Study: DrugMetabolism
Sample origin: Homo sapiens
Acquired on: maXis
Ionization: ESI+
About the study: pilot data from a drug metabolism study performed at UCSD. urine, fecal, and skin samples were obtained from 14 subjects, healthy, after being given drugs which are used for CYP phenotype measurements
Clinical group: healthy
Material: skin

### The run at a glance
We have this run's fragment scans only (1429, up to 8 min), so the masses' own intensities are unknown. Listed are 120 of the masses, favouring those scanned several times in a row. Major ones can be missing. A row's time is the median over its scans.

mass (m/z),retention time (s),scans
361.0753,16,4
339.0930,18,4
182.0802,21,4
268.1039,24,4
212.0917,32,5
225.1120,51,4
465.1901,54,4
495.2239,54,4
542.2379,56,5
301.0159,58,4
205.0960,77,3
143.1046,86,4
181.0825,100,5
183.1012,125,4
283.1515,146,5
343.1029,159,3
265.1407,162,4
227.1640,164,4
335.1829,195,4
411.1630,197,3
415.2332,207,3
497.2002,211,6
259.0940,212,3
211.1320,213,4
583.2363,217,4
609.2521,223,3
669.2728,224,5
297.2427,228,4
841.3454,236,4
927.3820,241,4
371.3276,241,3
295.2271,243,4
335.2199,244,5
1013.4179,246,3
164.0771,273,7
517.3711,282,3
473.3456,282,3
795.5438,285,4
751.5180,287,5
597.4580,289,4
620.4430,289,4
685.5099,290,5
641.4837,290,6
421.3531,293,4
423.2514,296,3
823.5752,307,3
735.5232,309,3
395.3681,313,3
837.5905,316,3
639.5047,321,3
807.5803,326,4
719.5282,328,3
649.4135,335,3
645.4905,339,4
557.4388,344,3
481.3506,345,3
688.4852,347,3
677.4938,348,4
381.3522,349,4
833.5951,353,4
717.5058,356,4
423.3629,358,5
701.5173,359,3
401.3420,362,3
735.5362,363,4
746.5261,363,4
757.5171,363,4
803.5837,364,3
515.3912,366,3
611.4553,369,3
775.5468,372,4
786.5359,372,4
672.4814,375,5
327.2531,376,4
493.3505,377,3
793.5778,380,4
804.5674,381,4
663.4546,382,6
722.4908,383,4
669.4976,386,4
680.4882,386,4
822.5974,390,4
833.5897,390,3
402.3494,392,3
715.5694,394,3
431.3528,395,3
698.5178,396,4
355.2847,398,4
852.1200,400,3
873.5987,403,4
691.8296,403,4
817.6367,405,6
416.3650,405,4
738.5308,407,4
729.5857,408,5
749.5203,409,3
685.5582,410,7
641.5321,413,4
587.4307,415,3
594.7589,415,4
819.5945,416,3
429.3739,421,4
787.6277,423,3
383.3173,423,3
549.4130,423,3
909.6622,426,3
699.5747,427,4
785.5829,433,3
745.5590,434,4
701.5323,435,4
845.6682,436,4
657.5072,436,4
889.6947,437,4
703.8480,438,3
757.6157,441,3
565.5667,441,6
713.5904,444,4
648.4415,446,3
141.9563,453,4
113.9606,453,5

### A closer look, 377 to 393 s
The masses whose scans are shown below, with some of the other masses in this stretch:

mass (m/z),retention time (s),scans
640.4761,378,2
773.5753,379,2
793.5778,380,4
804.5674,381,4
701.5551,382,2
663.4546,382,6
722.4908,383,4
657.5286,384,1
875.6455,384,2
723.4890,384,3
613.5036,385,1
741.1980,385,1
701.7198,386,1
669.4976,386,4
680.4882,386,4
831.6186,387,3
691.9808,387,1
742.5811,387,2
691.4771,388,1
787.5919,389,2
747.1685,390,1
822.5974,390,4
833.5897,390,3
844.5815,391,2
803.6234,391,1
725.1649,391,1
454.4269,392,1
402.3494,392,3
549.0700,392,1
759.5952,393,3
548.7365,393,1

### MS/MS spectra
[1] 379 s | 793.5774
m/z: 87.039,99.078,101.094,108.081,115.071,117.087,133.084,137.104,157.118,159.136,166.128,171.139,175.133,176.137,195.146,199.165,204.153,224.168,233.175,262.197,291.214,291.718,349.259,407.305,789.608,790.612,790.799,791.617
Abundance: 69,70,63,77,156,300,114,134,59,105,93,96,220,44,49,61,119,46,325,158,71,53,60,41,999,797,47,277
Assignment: Ion formula probably C44H83NaO8P+. This ion alone may not settle the call. Some main peaks are unassigned, so the spectrum may be mixed.

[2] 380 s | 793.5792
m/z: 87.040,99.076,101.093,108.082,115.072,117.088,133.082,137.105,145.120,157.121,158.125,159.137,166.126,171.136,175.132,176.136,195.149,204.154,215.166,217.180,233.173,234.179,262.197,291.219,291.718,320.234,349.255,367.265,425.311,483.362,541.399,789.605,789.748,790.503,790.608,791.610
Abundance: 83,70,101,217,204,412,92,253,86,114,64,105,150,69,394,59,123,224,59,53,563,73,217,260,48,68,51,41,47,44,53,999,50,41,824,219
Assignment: Ion formula probably C44H83NaO8P+. This ion alone may not settle the call. Some main peaks are unassigned, so the spectrum may be mixed.

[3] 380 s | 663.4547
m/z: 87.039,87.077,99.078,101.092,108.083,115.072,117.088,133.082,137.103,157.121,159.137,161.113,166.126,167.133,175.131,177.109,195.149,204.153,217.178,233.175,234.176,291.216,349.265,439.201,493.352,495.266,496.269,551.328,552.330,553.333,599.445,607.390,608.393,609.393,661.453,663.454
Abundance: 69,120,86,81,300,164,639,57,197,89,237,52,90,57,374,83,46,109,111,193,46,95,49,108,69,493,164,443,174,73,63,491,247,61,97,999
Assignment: Ion formula C42H64O4P+; adduct and structure open.

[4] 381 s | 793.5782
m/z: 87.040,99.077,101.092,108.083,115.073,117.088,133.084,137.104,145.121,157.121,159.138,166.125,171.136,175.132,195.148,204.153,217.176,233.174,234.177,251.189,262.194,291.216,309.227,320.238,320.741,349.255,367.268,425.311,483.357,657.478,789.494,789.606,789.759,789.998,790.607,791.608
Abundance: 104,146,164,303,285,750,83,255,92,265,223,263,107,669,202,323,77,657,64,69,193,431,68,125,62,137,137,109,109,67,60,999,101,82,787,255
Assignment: Ion formula probably C44H83NaO8P+. This ion alone may not settle the call. Some main peaks are unassigned, so the spectrum may be mixed.

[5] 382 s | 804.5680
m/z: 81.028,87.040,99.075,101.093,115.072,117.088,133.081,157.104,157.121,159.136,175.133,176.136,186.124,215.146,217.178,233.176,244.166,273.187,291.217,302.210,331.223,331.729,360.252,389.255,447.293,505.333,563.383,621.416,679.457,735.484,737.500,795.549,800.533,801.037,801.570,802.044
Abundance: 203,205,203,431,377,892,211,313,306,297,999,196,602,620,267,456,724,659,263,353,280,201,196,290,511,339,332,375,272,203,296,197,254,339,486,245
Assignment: Ion formula probably C45H79N3O7P+. This ion alone may not settle the call. Estimated probability 0.51.
Peak assignments: 737.500 C44H70N2O5P+ | 505.333 C25H50N2O6P+ | 447.293 C22H44N2O5P+ | 302.210 C19H28NO2+ | 175.133 C9H19O3+ | 157.121 C9H17O2+

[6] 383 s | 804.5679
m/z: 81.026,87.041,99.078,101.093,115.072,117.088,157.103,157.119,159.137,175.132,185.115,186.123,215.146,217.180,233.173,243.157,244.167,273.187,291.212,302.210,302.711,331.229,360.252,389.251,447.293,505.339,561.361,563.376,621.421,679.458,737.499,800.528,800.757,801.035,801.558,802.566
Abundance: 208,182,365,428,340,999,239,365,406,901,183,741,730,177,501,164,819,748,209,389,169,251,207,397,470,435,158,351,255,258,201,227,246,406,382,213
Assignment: Ion formula probably C45H79N3O7P+. This ion alone may not settle the call. Estimated probability 0.52.
Peak assignments: 737.499 C44H70N2O5P+ | 621.421 C36H62O6P+ | 563.376 C28H56N2O7P+ | 561.361 C28H54N2O7P+ | 447.293 C22H44N2O5P+ | 302.210 C19H28NO2+ | 291.212 C22H27+ | 243.157 C13H23O4+ | 233.173 C12H25O4+ | 186.123 C8H16N3O2+ | 175.132 C9H19O3+ | 159.137 C9H19O2+

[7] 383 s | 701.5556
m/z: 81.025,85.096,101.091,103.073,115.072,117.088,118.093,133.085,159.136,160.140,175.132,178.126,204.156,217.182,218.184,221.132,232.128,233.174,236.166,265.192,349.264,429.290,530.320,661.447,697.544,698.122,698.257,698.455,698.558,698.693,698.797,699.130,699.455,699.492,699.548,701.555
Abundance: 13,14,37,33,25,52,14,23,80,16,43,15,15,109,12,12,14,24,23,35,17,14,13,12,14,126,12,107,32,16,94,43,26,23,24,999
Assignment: Ion formula probably C40H77O9+. This ion alone may not settle the call.

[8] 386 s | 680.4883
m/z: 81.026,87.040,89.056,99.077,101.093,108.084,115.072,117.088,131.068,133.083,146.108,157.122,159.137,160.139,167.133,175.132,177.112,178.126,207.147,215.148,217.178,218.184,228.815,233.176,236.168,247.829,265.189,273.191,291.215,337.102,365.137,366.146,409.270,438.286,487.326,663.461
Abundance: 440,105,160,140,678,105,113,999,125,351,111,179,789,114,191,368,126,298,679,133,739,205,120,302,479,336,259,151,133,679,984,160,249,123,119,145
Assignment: Losses from the precursor: NH3 to 663.461.

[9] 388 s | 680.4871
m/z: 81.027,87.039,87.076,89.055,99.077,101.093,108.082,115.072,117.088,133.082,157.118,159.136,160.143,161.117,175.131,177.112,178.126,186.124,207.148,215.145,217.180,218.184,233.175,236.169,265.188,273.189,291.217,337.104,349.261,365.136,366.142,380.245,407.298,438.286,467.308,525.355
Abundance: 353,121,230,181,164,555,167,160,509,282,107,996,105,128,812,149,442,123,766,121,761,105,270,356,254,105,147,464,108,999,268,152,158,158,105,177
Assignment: Ion formula probably C42H67NO4P+. This scan alone may not settle the call.

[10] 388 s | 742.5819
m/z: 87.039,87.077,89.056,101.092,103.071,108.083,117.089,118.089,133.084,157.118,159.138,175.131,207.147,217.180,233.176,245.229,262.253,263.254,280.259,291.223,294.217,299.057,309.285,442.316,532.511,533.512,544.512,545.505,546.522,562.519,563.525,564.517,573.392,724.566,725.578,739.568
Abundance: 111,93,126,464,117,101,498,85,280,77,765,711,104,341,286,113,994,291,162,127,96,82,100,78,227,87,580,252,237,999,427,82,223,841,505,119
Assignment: Ion C42H80NO9+, likely [M+H]+ of C42H79NO9; structure open. Estimated probability 0.92.
Peak assignments: 724.566 C42H78NO8+ | 573.392 C31H57O9+ | 564.517 C39H66NO+ | 562.519 C36H68NO3+ | 546.522 C36H68NO2+ | 545.505 C40H65+ | 544.512 C36H66NO2+ | 532.511 C35H66NO2+ | 442.316 C24H44NO6+ | 262.253 C18H32N+ | 217.180 C12H25O3+ | 175.131 C9H19O3+ | 159.138 C9H19O2+

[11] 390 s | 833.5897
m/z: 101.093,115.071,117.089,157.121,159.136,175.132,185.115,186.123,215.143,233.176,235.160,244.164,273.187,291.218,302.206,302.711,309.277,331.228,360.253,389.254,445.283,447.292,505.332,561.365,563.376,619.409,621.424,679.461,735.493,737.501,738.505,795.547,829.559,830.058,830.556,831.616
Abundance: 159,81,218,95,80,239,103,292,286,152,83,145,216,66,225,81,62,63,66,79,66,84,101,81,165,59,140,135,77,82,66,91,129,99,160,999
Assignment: Ion formula probably C48H83NO8P+. The selected precursor is its M+1 isotope peak. Estimated probability 0.53.

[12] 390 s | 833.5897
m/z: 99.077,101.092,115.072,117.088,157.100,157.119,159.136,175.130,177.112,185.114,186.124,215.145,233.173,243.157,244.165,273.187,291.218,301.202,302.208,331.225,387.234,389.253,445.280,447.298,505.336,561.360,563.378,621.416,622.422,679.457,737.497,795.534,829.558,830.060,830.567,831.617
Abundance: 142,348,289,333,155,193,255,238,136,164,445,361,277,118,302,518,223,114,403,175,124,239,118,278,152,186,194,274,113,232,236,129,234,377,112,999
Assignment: Ion formula probably C48H83NO8P+. The selected precursor is its M+1 isotope peak. Estimated probability 0.59.

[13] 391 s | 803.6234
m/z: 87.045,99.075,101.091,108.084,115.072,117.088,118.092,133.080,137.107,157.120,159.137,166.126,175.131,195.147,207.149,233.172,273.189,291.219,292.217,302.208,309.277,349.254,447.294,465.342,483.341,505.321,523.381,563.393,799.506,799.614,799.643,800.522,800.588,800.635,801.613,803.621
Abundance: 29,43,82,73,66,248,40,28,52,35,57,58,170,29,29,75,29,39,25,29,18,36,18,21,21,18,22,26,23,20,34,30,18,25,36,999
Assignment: Ion formula probably C44H88N2O8P+. This ion alone may not settle the call.

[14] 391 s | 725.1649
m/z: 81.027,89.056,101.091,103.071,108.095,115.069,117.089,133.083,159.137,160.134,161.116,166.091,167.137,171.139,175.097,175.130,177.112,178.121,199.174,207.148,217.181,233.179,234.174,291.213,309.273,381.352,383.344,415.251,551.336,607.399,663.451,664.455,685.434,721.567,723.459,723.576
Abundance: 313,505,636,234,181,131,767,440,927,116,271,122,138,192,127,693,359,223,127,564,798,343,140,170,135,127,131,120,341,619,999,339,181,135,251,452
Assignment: By mass alone: 171.139 C10H19O2+, 160.134 C8H18NO2+.

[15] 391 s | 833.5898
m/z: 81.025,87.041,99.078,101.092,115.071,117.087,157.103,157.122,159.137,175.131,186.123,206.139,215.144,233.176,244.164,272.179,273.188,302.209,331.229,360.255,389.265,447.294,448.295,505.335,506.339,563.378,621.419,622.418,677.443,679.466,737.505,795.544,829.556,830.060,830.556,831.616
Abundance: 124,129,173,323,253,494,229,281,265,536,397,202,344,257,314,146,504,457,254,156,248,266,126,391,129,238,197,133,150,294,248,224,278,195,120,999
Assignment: Ion formula probably C48H83NO8P+. The selected precursor is its M+1 isotope peak.

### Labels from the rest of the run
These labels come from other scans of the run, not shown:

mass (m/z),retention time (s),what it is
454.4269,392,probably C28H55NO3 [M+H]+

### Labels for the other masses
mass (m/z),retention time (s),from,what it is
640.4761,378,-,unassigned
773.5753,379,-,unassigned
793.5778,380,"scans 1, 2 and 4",tentatively C44H83NaO8P+ (the spectrum may be mixed)
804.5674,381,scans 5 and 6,tentatively C45H79N3O7P+
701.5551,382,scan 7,tentatively C40H77O9+
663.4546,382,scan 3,probably C42H64O4P+
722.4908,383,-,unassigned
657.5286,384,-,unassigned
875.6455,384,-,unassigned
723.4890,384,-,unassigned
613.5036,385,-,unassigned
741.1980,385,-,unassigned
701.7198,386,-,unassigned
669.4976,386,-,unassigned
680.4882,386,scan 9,tentatively C42H67NO4P+
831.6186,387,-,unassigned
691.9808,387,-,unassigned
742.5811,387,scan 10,probably C42H79NO9 [M+H]+
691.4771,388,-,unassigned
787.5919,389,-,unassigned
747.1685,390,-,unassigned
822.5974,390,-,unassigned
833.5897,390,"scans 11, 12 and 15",perhaps an isotope peak of C48H83NO8P+
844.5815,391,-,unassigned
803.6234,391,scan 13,tentatively C44H88N2O8P+
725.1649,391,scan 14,unassigned
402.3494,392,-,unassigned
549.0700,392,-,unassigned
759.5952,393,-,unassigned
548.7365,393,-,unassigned